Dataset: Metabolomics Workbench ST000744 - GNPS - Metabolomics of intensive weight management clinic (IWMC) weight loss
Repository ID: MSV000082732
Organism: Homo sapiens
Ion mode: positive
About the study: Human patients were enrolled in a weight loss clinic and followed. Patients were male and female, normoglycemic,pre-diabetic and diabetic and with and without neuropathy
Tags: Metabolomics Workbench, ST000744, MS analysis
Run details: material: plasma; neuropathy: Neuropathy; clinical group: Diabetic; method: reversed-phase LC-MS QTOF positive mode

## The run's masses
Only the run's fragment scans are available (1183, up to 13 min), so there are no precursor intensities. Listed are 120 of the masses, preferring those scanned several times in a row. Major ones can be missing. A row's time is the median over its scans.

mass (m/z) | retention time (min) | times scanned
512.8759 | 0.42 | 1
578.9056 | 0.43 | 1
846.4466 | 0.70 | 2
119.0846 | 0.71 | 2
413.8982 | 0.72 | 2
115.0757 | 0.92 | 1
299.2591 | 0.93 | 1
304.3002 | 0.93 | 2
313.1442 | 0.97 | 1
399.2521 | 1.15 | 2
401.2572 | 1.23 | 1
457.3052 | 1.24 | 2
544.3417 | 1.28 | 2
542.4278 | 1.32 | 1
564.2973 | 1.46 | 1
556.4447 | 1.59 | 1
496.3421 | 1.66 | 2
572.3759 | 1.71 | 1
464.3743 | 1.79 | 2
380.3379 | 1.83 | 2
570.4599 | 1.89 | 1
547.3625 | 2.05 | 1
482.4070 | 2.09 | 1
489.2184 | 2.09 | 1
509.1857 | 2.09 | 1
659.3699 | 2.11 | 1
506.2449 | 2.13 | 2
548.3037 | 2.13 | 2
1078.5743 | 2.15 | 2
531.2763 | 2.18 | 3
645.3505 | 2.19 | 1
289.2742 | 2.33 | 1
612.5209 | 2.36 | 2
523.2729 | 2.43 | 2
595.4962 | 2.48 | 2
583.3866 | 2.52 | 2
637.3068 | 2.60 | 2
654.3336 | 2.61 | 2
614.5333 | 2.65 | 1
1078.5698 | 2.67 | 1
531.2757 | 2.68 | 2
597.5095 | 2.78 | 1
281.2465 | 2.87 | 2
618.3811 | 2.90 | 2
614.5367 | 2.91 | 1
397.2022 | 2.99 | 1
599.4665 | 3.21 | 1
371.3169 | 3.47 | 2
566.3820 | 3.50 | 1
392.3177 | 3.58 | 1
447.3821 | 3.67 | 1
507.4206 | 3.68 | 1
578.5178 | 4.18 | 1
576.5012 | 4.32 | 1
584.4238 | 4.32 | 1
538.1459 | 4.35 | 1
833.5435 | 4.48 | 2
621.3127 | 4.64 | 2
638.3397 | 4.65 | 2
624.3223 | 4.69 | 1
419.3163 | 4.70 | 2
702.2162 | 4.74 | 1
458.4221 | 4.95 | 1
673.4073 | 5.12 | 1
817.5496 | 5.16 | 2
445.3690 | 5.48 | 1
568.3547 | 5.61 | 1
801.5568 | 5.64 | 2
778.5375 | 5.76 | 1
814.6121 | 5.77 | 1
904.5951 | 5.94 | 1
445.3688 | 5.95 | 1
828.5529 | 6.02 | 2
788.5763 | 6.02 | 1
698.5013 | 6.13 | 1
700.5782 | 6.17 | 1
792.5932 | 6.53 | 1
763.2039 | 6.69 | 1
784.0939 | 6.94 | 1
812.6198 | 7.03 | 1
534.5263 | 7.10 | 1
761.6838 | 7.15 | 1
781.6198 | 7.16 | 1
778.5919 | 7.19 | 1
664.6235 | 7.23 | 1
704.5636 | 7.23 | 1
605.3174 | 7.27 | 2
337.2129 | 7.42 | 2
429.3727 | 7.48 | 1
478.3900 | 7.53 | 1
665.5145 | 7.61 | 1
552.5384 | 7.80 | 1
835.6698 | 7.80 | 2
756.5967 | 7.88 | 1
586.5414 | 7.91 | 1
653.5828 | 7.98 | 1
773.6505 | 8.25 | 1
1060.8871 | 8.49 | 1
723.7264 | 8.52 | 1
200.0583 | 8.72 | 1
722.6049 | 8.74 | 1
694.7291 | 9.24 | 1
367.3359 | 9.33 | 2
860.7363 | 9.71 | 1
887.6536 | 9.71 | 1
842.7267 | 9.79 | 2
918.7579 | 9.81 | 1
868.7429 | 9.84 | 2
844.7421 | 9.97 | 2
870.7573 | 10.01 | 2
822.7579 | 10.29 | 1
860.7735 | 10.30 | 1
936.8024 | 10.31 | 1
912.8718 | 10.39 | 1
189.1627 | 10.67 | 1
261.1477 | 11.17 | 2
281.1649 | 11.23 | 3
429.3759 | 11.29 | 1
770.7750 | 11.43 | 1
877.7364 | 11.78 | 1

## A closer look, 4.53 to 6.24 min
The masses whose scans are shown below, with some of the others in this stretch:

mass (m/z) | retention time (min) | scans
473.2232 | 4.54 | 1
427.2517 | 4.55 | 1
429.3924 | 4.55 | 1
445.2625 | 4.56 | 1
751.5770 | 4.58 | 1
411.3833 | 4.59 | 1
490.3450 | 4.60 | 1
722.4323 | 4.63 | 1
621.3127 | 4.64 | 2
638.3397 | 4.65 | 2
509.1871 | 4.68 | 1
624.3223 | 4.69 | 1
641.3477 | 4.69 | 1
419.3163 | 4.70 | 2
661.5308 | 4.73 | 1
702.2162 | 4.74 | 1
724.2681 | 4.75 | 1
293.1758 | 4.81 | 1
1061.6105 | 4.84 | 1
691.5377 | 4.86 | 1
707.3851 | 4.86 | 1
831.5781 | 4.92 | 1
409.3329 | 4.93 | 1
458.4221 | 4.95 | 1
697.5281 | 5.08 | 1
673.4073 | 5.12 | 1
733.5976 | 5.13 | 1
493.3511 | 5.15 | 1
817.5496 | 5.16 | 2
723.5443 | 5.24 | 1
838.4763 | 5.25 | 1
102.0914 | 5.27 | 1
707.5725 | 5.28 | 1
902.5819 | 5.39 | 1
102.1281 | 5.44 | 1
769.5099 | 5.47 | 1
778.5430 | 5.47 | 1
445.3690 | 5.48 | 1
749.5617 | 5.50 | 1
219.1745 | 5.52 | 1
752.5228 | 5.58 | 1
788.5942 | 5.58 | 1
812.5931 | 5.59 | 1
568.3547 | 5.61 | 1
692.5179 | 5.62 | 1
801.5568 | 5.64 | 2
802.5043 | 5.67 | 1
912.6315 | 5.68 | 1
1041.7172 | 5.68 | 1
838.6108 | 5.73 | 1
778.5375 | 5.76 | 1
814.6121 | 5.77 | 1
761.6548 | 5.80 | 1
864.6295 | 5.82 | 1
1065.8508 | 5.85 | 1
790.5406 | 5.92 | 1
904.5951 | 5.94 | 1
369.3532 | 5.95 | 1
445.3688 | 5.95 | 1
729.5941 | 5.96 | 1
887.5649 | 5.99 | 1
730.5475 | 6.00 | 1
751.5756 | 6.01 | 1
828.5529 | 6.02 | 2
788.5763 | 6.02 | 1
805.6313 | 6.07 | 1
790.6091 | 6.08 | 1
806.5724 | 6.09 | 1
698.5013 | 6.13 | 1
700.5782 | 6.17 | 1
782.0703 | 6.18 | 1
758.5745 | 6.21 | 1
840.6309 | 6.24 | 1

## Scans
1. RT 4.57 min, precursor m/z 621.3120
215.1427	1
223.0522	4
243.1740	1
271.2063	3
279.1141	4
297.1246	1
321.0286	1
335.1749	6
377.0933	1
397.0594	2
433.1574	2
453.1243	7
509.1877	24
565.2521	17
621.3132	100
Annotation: C33H51O7P2+; most likely C33H50O7P2 as [M+H]+. No structure assigned. Class: Benzene and substituted derivatives.
Fragment ions: 621.3132: precursor; 509.1877: C25H35O7P2+; 453.1243: C21H27O7P2+; 397.0594: C17H19O7P2+; 279.1141: C15H20O3P+; 271.2063: C19H27O+; 223.0522: C11H12O3P+; 215.1427: C15H19O+

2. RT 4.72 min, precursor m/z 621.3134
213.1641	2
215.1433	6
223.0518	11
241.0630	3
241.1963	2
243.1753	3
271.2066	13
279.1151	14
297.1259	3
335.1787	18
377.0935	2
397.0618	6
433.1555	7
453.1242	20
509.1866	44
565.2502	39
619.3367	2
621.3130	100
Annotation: C33H51O7P2+; most likely C33H50O7P2 as [M+H]+. No structure assigned. Class: Benzene and substituted derivatives.
Fragment ions: 621.3130: precursor; 565.2502: C29H43O7P2+ (C4H8 lost); 509.1866: C25H35O7P2+; 453.1242: C21H27O7P2+; 433.1555: C19H31O7P2+; 397.0618: C17H19O7P2+; 377.0935: C15H23O7P2+; 271.2066: C19H27O+; 243.1753: C17H23O+; 241.1963: C18H25+; 223.0518: C11H12O3P+; 215.1433: C15H19O+; 213.1641: C16H21+

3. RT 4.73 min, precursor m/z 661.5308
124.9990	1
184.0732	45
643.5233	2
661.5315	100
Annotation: C36H74N2O6P+; most likely C36H73N2O6P as [M+H]+. No structure assigned. Class: Sphingolipids.
Fragment ions: 661.5315: precursor; 184.0732: C5H15NO4P+

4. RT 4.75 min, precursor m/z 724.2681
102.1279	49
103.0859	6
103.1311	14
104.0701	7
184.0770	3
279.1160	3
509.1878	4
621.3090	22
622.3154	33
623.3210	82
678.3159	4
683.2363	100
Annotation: Small ions: 104.0701 C4H10NO2+, 103.0859 C4H11N2O+, 102.1279 C6H16N+. No formula scored well. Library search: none.

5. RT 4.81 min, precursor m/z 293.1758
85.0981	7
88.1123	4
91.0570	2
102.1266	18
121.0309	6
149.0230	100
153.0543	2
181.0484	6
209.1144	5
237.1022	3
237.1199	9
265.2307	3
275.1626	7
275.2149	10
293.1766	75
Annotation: Best ion formula, uncertain: C17H25O4+. The call may need more than this one scan.
Ranked candidates for C17H24O4 [M+H]+: monoisononyl phthalate, CC(C)CCCCCCOC(=O)c1ccccc1C(=O)O: 7%; 1-O-butyl 2-O-pentyl benzene-1,2-dicarboxylate, CCCCCOC(=O)c1ccccc1C(=O)OCCCC: 4%; other: 89%
Fragment ions: 293.1766: precursor; 275.1626: C17H23O3+ (H2O lost); 181.0484: C9H9O4+; 149.0230: C8H5O3+

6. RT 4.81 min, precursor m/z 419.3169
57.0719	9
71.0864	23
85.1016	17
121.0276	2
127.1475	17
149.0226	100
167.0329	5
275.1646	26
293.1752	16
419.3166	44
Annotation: The ion is C26H43O4+. Class: Benzene and substituted derivatives.
Fragment ions: 419.3166: precursor; 293.1752: C17H25O4+; 275.1646: C17H23O3+; 167.0329: C8H7O4+; 149.0226: C8H5O3+; 127.1475: C9H19+; 85.1016: C6H13+; 71.0864: C5H11+

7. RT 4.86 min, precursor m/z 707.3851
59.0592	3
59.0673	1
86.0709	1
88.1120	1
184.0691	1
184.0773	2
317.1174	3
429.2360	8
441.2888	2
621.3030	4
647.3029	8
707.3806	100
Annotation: Small ions: 88.1120 C5H14N+, 59.0592 C2H7N2+. No formula scored well. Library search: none.

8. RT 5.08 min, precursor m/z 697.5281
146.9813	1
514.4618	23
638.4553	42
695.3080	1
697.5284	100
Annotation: [M+Na]+ of SM 32:1;O2, C37H75N2O6P.
Fragment ions: 697.5284: precursor; 638.4553: C34H66NNaO6P+ (C3H9N lost)

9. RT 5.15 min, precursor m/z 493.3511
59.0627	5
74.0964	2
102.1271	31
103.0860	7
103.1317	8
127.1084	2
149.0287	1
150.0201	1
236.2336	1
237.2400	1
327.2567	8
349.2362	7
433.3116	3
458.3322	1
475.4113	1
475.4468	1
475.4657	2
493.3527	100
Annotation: Small ions: 103.0860 C4H11N2O+, 102.1271 C6H16N+, 74.0964 C4H12N+. No formula scored well. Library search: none.

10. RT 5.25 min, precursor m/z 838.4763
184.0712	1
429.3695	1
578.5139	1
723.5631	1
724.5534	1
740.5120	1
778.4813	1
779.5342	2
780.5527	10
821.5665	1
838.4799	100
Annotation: Best ion formula, uncertain: C48H69KN3O7+. This ion alone may not settle the call.

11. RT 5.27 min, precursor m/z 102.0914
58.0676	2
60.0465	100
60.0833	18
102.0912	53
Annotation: Best ion formula, uncertain: C5H12NO+.

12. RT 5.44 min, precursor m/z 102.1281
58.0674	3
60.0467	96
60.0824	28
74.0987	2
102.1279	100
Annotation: Best ion formula, uncertain: C6H16N+. Much of the strong signal is not assigned to this ion.

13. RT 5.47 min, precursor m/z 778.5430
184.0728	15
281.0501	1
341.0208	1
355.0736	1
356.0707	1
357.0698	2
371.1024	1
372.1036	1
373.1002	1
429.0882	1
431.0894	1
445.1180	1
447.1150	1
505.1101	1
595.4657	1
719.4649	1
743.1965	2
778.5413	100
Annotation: C44H77NO8P+; most likely C44H76NO8P as [M+H]+. No structure assigned. Class: Glycerophospholipids.
Fragment ions: 778.5413: precursor; 719.4649: C41H68O8P+ (C3H9N lost); 371.1024: C20H20O5P+; 184.0728: C5H15NO4P+

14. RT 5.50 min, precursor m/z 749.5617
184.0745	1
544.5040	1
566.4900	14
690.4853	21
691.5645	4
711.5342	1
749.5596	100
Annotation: C41H79N2NaO6P+; most likely C41H79N2O6P as [M+Na]+. No structure assigned. Class: Sphingolipids.
Fragment ions: 749.5596: precursor; 690.4853: C38H70NNaO6P+ (C3H9N lost)

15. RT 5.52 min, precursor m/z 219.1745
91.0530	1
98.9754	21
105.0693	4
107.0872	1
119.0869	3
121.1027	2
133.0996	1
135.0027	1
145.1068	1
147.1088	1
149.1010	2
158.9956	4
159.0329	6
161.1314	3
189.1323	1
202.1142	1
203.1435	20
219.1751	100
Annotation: Best ion formula, uncertain: C15H23O+. The call may need more than this one scan.

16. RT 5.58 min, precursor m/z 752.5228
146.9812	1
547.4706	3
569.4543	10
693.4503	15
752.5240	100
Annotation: C40H76NNaO8P+; most likely C40H76NO8P as [M+Na]+. No structure assigned. Class: Glycerophospholipids.
Fragment ions: 752.5240: precursor; 693.4503: C37H67NaO8P+ (C3H9N lost); 146.9812: C2H5NaO4P+

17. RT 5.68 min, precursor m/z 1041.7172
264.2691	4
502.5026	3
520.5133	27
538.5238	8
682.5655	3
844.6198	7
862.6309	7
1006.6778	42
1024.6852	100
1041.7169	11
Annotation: Mass differences fit NH3 to 1024.6852, H2O + NH3 to 1006.6778. No formula scored well. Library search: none.

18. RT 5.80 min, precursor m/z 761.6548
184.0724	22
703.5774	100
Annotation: Likely the lipid SM 38:0;O2 (C43H89N2O6P, [M+H]+).
Fragment ions: 703.5774: C39H80N2O6P+ (C4H10 lost); 184.0724: C5H15NO4P+

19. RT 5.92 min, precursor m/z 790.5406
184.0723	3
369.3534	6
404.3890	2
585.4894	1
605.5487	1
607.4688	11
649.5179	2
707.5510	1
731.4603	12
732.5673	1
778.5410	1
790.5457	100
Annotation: Mass differences fit C3H9N to 731.4603, C2H8NO4P to 649.5179. No formula scored well. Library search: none.

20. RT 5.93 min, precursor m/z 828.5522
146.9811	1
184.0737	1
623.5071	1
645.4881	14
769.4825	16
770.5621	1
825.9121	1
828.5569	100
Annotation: The ion is C46H80NNaO8P+.

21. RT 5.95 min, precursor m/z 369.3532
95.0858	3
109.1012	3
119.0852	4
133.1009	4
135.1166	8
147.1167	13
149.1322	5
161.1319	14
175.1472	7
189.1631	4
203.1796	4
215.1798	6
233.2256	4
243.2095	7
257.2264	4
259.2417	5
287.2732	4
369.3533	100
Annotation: The ion is C27H45+. Class: Steroids and steroid derivatives.
Fragment ions: 369.3533: precursor; 287.2732: C21H35+ (C6H10 lost); 259.2417: C19H31+; 257.2264: C19H29+; 243.2095: C18H27+; 233.2256: C17H29+; 215.1798: C16H23+; 203.1796: C15H23+; 189.1631: C14H21+; 175.1472: C13H19+; 161.1319: C12H17+; 149.1322: C11H17+; 147.1167: C11H15+; 135.1166: C10H15+; 133.1009: C10H13+; 119.0852: C9H11+; 109.1012: C8H13+; 95.0858: C7H11+

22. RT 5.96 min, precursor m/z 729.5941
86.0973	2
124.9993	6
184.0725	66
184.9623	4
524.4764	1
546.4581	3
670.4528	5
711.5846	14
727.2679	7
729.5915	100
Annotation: [M+H]+ of SM 36:2;O2, C41H81N2O6P (rule-based lipid annotation).
Fragment ions: 729.5915: precursor; 184.0725: C5H15NO4P+; 124.9993: C2H6O4P+

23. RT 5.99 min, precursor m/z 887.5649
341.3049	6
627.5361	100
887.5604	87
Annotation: A weak lead: PI 38:4, C47H83O13P, [M+H]+.
Fragment ions: 887.5604: precursor; 627.5361: C41H71O4+; 341.3049: C21H41O3+

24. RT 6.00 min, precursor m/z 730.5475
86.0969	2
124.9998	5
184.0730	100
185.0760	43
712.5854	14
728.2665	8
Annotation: Best ion formula, uncertain: C40H77NO8P+. Class: Glycerophospholipids.
Fragment ions: 184.0730: C5H15NO4P+; 124.9998: C2H6O4P+

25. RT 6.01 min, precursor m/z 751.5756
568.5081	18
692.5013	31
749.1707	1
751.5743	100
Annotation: Elutes with scan 22, and together they fit one molecule, C41H81N2O6P, as [M+H]+ there and [M+Na]+ here. [M+Na]+ of SM 36:2;O2, C41H81N2O6P.
Fragment ions: 751.5743: precursor; 692.5013: C38H72NNaO6P+ (C3H9N lost)

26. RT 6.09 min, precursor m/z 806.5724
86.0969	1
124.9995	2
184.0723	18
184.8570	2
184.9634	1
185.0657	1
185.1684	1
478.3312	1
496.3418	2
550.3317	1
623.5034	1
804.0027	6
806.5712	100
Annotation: [M+H]+ of PC 38:6, C46H80NO8P (rule-based lipid annotation). Sum composition; the individual chains are not resolved.
Fragment ions: 806.5712: precursor; 550.3317: C30H49NO6P+; 184.0723: C5H15NO4P+; 124.9995: C2H6O4P+; 86.0969: C5H12N+

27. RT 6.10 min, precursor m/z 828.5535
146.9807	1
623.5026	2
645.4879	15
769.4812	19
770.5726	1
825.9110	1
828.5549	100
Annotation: Appears at about the same time as scan 26, and the two masses fit one molecule, C46H80NO8P, as [M+H]+ there and [M+Na]+ here. So this ion is probably C46H80NNaO8P+.
Fragment ions: 828.5549: precursor; 769.4812: C43H71NaO8P+ (C3H9N lost)

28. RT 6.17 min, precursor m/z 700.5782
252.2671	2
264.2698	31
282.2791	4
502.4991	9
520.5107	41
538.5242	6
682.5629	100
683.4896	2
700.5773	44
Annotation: The fragments point to hexosylceramide: HexCer 18:1;O2/16:0, C40H77NO8, [M+H]+.
Fragment ions: 700.5773: precursor; 682.5629: C40H76NO7+ (H2O lost); 520.5107: C34H66NO2+; 502.4991: C34H64NO+; 282.2791: C18H36NO+; 264.2698: C18H34N+

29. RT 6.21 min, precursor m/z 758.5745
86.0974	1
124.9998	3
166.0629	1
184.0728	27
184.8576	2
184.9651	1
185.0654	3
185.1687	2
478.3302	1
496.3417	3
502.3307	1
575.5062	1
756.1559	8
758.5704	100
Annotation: PC 34:2, C42H80NO8P, [M+H]+; phosphatidylcholine by its class-specific fragments. Only the total of carbons and double bonds is known.
Fragment ions: 758.5704: precursor; 502.3307: C26H49NO6P+; 496.3417: C24H51NO7P+; 184.0728: C5H15NO4P+; 124.9998: C2H6O4P+; 86.0974: C5H12N+

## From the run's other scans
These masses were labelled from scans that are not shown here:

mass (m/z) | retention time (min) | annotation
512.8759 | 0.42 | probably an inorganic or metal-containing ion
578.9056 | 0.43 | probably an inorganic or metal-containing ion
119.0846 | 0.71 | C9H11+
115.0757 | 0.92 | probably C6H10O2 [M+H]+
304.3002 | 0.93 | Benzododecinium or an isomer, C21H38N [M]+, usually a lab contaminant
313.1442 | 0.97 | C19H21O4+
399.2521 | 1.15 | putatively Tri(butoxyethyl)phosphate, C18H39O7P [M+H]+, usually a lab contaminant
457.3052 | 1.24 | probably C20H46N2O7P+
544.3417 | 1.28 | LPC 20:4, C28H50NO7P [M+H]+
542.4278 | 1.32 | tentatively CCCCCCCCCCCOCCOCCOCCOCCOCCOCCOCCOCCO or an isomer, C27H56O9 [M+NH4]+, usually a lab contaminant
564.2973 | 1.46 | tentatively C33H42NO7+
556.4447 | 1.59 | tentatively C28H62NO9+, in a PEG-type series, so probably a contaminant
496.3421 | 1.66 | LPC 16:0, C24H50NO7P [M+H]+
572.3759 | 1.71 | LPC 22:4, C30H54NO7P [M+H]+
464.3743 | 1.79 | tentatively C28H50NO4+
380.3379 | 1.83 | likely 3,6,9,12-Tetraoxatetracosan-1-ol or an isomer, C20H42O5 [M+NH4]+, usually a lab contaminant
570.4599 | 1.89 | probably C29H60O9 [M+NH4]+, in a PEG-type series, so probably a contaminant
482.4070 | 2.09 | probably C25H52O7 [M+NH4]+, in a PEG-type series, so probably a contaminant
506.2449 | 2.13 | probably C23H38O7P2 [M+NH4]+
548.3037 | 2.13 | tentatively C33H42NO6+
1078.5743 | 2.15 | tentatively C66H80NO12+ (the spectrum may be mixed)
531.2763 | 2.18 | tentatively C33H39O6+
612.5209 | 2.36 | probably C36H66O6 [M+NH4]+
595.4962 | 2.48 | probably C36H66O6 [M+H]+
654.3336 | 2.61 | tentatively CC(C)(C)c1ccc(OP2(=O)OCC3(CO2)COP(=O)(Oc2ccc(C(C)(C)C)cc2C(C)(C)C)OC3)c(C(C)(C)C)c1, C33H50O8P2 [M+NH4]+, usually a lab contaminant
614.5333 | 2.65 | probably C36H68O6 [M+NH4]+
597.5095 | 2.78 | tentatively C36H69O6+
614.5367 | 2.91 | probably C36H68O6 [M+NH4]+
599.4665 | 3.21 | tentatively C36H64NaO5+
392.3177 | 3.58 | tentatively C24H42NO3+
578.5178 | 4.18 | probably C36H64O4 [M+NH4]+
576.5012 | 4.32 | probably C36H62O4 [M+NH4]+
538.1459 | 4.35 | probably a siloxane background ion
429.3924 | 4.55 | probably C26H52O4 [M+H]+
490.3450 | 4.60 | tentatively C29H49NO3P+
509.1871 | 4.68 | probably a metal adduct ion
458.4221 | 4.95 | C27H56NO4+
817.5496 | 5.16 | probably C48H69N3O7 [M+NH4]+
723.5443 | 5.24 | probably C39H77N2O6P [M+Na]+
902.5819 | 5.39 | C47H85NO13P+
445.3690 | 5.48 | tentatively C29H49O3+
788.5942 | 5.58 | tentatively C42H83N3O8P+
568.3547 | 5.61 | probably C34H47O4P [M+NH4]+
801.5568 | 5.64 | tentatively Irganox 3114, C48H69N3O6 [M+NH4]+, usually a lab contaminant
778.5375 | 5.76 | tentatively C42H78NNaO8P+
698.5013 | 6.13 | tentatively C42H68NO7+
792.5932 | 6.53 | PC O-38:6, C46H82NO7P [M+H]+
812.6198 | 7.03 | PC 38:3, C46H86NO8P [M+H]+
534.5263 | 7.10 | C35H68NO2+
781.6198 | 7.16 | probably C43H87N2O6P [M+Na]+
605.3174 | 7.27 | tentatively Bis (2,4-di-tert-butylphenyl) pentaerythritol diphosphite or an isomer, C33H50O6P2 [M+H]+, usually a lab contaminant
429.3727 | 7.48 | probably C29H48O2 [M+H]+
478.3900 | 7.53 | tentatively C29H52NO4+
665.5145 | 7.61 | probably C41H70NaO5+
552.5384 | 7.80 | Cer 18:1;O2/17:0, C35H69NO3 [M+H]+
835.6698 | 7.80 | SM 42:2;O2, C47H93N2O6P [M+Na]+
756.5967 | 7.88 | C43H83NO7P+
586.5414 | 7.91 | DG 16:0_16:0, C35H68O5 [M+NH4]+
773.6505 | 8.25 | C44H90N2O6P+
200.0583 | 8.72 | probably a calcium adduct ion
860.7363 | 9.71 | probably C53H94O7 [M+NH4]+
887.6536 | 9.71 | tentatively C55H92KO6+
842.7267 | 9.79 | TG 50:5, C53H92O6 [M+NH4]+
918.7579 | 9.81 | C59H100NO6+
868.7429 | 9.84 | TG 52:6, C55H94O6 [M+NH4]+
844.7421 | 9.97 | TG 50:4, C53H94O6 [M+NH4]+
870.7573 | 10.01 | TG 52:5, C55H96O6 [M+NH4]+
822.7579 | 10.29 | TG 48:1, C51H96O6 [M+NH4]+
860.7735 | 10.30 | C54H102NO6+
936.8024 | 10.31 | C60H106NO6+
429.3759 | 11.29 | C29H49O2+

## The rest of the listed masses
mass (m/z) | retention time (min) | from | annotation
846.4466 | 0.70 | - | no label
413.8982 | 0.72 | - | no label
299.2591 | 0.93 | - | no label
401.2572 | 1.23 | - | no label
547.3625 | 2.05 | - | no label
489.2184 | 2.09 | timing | probably [M+H]+ of the molecule that gives 506.2449 (C23H38O7P2)
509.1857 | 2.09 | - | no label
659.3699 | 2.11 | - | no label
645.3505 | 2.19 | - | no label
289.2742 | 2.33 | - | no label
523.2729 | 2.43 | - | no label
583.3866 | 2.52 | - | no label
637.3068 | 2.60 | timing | probably [M+H]+ of the molecule that gives 654.3336 (C33H50O8P2), usually a lab contaminant
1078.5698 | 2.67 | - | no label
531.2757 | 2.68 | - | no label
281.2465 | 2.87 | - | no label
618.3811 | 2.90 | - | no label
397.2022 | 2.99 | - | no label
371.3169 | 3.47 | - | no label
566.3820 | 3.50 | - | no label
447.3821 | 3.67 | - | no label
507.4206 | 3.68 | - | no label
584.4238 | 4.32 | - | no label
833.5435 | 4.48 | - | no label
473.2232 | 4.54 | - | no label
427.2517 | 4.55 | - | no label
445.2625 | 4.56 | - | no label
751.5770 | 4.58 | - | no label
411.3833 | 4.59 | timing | probably [M+H-H2O]+ of the molecule that gives 429.3924 (C26H52O4)
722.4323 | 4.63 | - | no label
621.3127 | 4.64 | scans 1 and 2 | probably C33H50O7P2 [M+H]+
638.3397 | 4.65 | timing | probably [M+NH4]+ of the molecule that gives 621.3127 (C33H50O7P2)
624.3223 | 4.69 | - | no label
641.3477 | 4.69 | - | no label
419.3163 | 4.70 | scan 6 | C26H43O4+
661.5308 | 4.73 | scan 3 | probably C36H73N2O6P [M+H]+
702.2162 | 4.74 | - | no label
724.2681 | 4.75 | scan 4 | no label
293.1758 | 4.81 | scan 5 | tentatively C17H25O4+
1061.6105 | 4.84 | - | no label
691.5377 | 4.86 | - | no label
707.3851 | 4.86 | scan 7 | no label
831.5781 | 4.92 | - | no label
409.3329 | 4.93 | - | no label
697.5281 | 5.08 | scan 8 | SM 32:1;O2, C37H75N2O6P [M+Na]+
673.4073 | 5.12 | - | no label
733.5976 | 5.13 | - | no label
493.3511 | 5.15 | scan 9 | no label
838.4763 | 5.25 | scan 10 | tentatively C48H69KN3O7+
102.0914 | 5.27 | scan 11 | tentatively C5H12NO+
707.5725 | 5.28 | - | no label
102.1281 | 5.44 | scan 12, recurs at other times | tentatively C6H16N+ (the spectrum may be mixed) (perhaps background, or a peak's tail)
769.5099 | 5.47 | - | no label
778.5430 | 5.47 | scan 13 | probably C44H76NO8P [M+H]+
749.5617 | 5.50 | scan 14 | probably C41H79N2O6P [M+Na]+
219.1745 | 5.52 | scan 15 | tentatively C15H23O+
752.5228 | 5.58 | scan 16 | probably C40H76NO8P [M+Na]+
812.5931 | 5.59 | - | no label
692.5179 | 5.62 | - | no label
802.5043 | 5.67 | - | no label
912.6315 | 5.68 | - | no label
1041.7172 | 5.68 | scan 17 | no label
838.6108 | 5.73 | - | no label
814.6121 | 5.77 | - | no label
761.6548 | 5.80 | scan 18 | likely SM 38:0;O2, C43H89N2O6P [M+H]+
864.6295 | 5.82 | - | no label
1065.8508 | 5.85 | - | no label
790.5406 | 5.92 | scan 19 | no label
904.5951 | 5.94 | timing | probably [M+NH4]+ of the molecule that gives 887.5649 (tentatively PI 38:4)
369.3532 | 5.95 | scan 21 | C27H45+
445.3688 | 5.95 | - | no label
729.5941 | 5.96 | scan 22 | SM 36:2;O2, C41H81N2O6P [M+H]+
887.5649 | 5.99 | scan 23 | tentatively PI 38:4, C47H83O13P [M+H]+
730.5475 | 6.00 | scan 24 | tentatively C40H77NO8P+
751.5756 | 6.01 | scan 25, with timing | probably [M+Na]+ of the molecule that gives 729.5941 (SM 36:2;O2)
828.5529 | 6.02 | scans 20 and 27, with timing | probably [M+Na]+ of the molecule that gives 806.5724 (PC 38:6)
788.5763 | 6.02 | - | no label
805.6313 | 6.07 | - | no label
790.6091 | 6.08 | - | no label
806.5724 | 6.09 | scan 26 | PC 38:6, C46H80NO8P [M+H]+
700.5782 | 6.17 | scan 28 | HexCer 18:1;O2/16:0, C40H77NO8 [M+H]+
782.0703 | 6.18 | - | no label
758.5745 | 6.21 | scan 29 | PC 34:2, C42H80NO8P [M+H]+
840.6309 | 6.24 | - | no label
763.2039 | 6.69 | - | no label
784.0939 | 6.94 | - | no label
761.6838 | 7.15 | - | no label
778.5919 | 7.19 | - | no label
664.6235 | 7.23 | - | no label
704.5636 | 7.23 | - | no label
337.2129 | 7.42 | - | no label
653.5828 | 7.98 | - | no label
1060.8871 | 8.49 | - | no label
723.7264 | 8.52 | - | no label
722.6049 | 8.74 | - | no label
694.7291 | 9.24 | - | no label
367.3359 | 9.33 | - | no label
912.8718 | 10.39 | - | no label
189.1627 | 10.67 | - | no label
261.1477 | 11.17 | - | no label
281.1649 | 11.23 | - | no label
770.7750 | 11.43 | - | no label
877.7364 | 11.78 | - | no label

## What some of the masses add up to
- At 2.13 min, 2 masses probably come from one molecule, C23H38O7P2: 506.2449 [M+NH4]+ and 489.2184 [M+H]+.
- At 2.61 min, 2 masses probably come from one molecule, tentatively CC(C)(C)c1ccc(OP2(=O)OCC3(CO2)COP(=O)(Oc2ccc(C(C)(C)C)cc2C(C)(C)C)OC3)c(C(C)(C)C)c1 (C33H50O8P2), usually a lab contaminant: 654.3336 [M+NH4]+ and 637.3068 [M+H]+.
- At 4.55 min, 2 masses probably come from one molecule, C26H52O4: 429.3924 [M+H]+ and 411.3833 [M+H-H2O]+.
- At 4.64 min, 2 masses probably come from one molecule, C33H50O7P2: 621.3127 [M+H]+ and 638.3397 [M+NH4]+.
- At 5.96 min, 2 masses probably come from one molecule, SM 36:2;O2 (C41H81N2O6P): 729.5941 [M+H]+ and 751.5756 [M+Na]+.
- At 5.99 min, 2 masses probably come from one molecule, tentatively PI 38:4 (C47H83O13P): 887.5649 [M+H]+ and 904.5951 [M+NH4]+.
- At 6.09 min, 2 masses probably come from one molecule, PC 38:6 (C46H80NO8P): 806.5724 [M+H]+ and 828.5529 [M+Na]+.